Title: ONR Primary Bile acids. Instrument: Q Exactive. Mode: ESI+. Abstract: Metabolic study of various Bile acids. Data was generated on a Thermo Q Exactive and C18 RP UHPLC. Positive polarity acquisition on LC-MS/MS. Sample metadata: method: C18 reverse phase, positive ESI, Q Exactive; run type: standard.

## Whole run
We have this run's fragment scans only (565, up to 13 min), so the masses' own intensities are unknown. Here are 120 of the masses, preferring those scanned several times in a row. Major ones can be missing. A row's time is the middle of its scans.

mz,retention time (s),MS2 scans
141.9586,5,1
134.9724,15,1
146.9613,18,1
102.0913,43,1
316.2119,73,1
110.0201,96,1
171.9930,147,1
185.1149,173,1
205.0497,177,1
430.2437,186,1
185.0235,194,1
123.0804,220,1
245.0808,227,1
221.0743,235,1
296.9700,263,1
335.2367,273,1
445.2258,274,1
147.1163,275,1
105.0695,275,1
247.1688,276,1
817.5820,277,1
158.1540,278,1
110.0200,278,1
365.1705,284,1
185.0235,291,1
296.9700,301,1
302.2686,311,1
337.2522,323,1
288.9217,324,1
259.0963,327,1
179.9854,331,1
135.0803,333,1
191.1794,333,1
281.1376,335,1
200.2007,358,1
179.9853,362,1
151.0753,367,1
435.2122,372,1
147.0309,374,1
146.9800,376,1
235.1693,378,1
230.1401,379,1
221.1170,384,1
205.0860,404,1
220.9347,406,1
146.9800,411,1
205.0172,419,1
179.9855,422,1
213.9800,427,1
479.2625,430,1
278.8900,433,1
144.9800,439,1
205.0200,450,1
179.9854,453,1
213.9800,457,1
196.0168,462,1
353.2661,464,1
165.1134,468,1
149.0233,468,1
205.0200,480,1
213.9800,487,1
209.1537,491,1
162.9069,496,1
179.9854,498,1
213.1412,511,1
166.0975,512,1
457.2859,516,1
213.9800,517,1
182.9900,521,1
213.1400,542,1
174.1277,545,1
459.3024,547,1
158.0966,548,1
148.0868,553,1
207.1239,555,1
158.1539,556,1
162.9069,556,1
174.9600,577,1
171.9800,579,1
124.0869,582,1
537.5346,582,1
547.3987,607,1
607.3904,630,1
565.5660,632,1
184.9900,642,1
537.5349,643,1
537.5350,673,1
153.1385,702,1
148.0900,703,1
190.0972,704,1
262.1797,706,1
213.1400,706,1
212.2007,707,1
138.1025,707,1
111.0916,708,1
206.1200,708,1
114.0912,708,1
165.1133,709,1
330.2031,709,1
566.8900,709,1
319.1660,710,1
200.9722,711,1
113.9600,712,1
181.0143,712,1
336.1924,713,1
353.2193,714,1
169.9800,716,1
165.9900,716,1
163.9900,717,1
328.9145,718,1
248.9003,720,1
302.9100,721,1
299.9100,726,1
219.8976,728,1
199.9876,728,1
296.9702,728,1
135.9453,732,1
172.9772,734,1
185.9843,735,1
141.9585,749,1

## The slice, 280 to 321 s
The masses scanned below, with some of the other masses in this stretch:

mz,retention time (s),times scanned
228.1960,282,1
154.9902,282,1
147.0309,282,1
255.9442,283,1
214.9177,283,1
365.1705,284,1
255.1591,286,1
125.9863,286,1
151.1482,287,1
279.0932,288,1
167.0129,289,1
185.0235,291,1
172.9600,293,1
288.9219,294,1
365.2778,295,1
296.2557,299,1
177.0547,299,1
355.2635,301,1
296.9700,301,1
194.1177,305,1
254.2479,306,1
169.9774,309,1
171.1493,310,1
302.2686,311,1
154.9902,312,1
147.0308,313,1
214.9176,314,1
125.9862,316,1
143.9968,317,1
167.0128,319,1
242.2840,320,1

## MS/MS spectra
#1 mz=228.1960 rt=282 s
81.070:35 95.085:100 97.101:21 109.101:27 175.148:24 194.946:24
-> Ion formula C13H26NO2+; adduct and structure open. (p = 1.00).
Fragment ions: 81.070 = C6H9+ (loss of C7H17NO2); 95.085 = C7H11+ (loss of C6H15NO2); 97.101 = C7H13+ (loss of C6H13NO2); 109.101 = C8H13+ (loss of C5H13NO2); 175.148 = C13H19+ (loss of 2 H2O + NH3)

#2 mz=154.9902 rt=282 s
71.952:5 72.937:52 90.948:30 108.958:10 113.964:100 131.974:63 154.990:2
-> Reads as inorganic or metal-containing ion. (p = 0.80)

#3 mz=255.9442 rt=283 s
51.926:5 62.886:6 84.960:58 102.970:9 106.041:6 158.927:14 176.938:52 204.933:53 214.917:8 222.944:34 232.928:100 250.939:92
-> Reads as inorganic or metal-containing ion. (p = 0.80)

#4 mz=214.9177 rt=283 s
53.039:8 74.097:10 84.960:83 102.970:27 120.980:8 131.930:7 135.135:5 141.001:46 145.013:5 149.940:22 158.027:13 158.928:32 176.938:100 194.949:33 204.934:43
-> Reads as inorganic or metal-containing ion. (p = 0.80)

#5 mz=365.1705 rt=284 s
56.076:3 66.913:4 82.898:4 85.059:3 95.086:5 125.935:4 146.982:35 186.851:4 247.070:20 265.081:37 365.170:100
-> Ion C14H31NaO7P+, likely [M+Na]+ of C14H31O7P; structure open. (p = 0.82).
Chance of each structure for C14H31O7P [M+Na]+: bis(2-butoxyethyl) 2-hydroxyethyl phosphate, CCCCOCCOP(=O)(OCCO)OCCOCCCC, p=0.45; none of these, p=0.55
Fragment ions: 95.086 = C7H11+; 146.982 = C2H5NaO4P+; 247.070 = C8H17NaO5P+ (loss of C6H14O2); 265.081 = C8H19NaO6P+ (loss of C6H12O); 365.170 = precursor

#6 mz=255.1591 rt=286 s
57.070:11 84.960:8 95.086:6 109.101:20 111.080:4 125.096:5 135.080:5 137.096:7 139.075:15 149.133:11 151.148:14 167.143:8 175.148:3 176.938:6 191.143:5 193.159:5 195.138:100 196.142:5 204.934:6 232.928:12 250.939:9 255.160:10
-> Ion C14H23O4+, likely [M+H]+ of C14H22O4; structure open. (p = 0.89).
Fragment ions: 57.070 = C4H9+ (loss of C10H14O4); 95.086 = C7H11+ (loss of C7H12O4); 109.101 = C8H13+ (loss of C6H10O4); 125.096 = C8H13O+ (loss of C6H10O3); 135.080 = C9H11O+ (loss of C5H12O3); 137.096 = C9H13O+ (loss of C5H10O3); 139.075 = C8H11O2+ (loss of C6H12O2); 149.133 = C11H17+ (loss of C3H6O4); 151.148 = C11H19+ (loss of C3H4O4); 167.143 = C11H19O+ (loss of C3H4O3); 191.143 = C13H19O+ (loss of CH2O2 + H2O); 193.159 = C13H21O+ (loss of CH2O3); 195.138 = C12H19O2+ (loss of C2H4O2); 255.160 = precursor

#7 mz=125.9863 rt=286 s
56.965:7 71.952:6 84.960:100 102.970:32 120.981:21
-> Likely calcium adduct ion: CaC3H4NO2+. (p = 0.65)

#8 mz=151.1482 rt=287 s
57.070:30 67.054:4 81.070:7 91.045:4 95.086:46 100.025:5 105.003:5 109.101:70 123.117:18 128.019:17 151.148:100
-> Ion formula C11H19+; adduct and structure open. (p = 1.00).
Fragment ions: 57.070 = C4H9+ (loss of C7H10); 67.054 = C5H7+ (loss of C6H12); 81.070 = C6H9+ (loss of C5H10); 95.086 = C7H11+ (loss of C4H8); 109.101 = C8H13+ (loss of C3H6); 123.117 = C9H15+ (loss of C2H4); 151.148 = precursor

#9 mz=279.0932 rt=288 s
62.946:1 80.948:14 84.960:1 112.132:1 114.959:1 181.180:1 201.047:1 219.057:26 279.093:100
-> Best ion formula, uncertain: C18H16OP+.

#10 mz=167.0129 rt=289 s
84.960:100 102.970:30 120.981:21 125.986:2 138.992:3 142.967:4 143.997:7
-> Reads as inorganic or metal-containing ion. (p = 0.80)

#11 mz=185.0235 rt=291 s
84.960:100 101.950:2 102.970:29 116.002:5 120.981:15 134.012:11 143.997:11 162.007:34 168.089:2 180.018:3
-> Likely calcium adduct ion: CaC5H9N2O3+. (p = 0.93)

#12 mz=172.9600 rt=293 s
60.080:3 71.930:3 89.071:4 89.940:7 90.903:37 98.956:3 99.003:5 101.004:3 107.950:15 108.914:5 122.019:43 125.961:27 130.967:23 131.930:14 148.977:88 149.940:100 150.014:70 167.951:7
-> Reads as inorganic or metal-containing ion. (p = 0.80)

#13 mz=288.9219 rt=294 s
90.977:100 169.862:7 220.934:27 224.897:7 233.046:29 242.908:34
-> Reads as inorganic or metal-containing ion. This scan alone may not settle the call. (p = 0.78)

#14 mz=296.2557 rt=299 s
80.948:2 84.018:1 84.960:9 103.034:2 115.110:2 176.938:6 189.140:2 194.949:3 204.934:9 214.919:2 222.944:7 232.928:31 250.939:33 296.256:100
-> Reads as inorganic or metal-containing ion. (p = 0.80)

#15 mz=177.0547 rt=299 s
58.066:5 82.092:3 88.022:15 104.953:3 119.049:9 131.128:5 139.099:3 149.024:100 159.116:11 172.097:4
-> Ion formula C10H9O3+; adduct and structure open. This scan alone may not settle the call. (p = 0.97).
Chance of each structure for C10H10O4 [M+H-H2O]+: Monoethyl phthalate, CCOC(=O)c1ccccc1C(=O)O, p=0.26; none of these, p=0.74
Fragment ions: 119.049 = C8H7O+ (loss of C2H2O2); 149.024 = C8H5O3+ (loss of C2H4)

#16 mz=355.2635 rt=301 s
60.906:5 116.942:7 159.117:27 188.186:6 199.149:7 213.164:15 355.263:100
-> Best ion formula, uncertain: C24H35O2+. (p = 0.82).
Chance of each structure for C24H34O2 [M+H]+: C=C(C)C(=O)OCC1(C)CCCC2(C)c3ccc(C(C)C)cc3CCC12, p=0.34; CC(=CC(=O)O)CCC=C(C)c1ccc2c(c1)C(C)(C)C(C)(C)C2(C)C, p=0.06; C=CC(OC(C)=O)C1(C)CCCC2(C)c3ccc(C(C)C)cc3CCC21, p=0.06; none of these, p=0.54
Fragment ions: 159.117 = C12H15+ (loss of C12H20O2); 199.149 = C15H19+ (loss of C9H16O2); 213.164 = C16H21+ (loss of C8H14O2); 355.263 = precursor

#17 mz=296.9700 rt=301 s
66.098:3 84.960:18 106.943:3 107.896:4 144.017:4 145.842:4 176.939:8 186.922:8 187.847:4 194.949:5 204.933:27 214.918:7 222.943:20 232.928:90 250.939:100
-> Reads as inorganic or metal-containing ion. (p = 0.80)

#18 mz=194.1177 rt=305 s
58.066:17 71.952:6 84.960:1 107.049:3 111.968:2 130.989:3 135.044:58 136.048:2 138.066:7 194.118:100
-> [M]+ of C11H16NO2; best candidate, uncertain: (4-carboxyphenyl)methyl-trimethylazanium, C[N+](C)(C)Cc1ccc(C(=O)O)cc1. (p = 0.57).
Chance of each structure for C11H16NO2 [M]+: (4-carboxyphenyl)methyl-trimethylazanium, C[N+](C)(C)Cc1ccc(C(=O)O)cc1, p=0.57; (3-carboxyphenyl)methyl-trimethylazanium, C[N+](C)(C)Cc1cccc(C(=O)O)c1, p=0.06; none of these, p=0.37
Fragment ions: 58.066 = C3H8N+ (loss of C8H8O2); 107.049 = C7H7O+ (loss of C4H9NO); 135.044 = C8H7O2+ (loss of C3H9N); 194.118 = precursor

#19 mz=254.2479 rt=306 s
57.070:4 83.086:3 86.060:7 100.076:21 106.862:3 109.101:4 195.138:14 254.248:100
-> Ion C16H32NO+, likely [M+H]+ of C16H31NO; structure open. (p = 0.75).
Fragment ions: 57.070 = C4H9+ (loss of C12H23NO); 83.086 = C6H11+ (loss of C10H21NO); 86.060 = C4H8NO+ (loss of C12H24); 100.076 = C5H10NO+ (loss of C11H22); 109.101 = C8H13+ (loss of C8H19NO); 254.248 = precursor

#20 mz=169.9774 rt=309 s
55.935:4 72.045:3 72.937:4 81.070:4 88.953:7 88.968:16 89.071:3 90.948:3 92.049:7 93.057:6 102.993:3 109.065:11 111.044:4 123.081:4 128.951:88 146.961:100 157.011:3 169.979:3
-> Reads as inorganic or metal-containing ion. (p = 0.80)

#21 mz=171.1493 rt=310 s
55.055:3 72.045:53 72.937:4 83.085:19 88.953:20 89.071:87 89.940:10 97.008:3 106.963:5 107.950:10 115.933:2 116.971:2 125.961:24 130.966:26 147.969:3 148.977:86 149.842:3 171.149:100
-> [M+H]+ of C9H18N2O; best candidate, uncertain: 3-Cyclohexyl-1,1-dimethylurea, CN(C)C(=O)NC1CCCCC1.

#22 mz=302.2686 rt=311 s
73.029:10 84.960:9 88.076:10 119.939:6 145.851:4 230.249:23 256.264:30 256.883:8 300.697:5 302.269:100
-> Neutral losses: CH2O2 to 256.264. Ranked ion formulas (unconfirmed): C17H36NO3+ 0.86. If right, neutral C17H35NO3, [M+H]+. Under C17H36NO3+: fragment formulas: 256.264 C16H34NO+, 230.249 C14H32NO+, 88.076 C4H10NO+, 73.029 C3H5O2+. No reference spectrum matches.

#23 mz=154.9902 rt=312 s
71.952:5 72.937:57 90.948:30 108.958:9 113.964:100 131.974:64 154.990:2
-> Reads as inorganic or metal-containing ion. (p = 0.80)

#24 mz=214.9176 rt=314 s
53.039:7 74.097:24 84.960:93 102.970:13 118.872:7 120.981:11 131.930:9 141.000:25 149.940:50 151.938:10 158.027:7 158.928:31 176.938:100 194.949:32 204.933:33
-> Reads as inorganic or metal-containing ion. (p = 0.80)

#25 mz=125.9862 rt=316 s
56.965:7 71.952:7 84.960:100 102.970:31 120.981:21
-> Likely calcium adduct ion: CaC3H4NO2+. (p = 0.65)

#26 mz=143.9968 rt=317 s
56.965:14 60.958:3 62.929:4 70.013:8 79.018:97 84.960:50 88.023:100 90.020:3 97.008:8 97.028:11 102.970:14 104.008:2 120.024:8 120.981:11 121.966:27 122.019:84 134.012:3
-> No formula scored well. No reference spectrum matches.

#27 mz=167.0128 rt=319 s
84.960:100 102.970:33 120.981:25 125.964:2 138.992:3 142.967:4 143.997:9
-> Reads as inorganic or metal-containing ion. (p = 0.80)

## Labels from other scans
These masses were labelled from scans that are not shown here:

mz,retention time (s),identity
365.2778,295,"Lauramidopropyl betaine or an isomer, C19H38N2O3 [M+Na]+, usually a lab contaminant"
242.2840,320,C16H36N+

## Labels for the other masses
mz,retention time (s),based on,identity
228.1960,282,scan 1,C13H26NO2+
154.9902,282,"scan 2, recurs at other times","probably an inorganic or metal-containing ion (perhaps background, or a peak's tail)"
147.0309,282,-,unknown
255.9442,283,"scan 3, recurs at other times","probably an inorganic or metal-containing ion (perhaps background, or a peak's tail)"
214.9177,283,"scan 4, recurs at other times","probably an inorganic or metal-containing ion (perhaps background, or a peak's tail)"
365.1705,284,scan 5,probably C14H31O7P [M+Na]+
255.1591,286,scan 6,probably C14H22O4 [M+H]+
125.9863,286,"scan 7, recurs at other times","probably a calcium adduct ion (perhaps background, or a peak's tail)"
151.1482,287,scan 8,C11H19+
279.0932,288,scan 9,tentatively C18H16OP+
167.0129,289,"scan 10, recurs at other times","probably an inorganic or metal-containing ion (perhaps background, or a peak's tail)"
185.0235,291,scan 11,probably a calcium adduct ion
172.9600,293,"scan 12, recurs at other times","probably an inorganic or metal-containing ion (perhaps background, or a peak's tail)"
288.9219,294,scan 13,probably an inorganic or metal-containing ion
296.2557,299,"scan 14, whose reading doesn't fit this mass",unknown
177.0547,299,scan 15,probably C10H9O3+
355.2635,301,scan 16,tentatively C24H35O2+
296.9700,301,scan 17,probably an inorganic or metal-containing ion
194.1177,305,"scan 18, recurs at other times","tentatively (4-carboxyphenyl)methyl-trimethylazanium, C11H16NO2 [M]+, usually a lab contaminant (perhaps background, or a peak's tail)"
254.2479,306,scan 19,probably C16H31NO [M+H]+
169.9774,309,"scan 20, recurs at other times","probably an inorganic or metal-containing ion (perhaps background, or a peak's tail)"
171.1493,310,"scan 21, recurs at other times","tentatively 3-Cyclohexyl-1,1-dimethylurea, C9H18N2O [M+H]+ (perhaps background, or a peak's tail)"
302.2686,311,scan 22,unknown
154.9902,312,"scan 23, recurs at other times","probably an inorganic or metal-containing ion (perhaps background, or a peak's tail)"
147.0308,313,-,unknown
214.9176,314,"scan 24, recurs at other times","probably an inorganic or metal-containing ion (perhaps background, or a peak's tail)"
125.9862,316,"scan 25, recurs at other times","probably a calcium adduct ion (perhaps background, or a peak's tail)"
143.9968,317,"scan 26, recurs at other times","unknown (perhaps background, or a peak's tail)"
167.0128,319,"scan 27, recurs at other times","probably an inorganic or metal-containing ion (perhaps background, or a peak's tail)"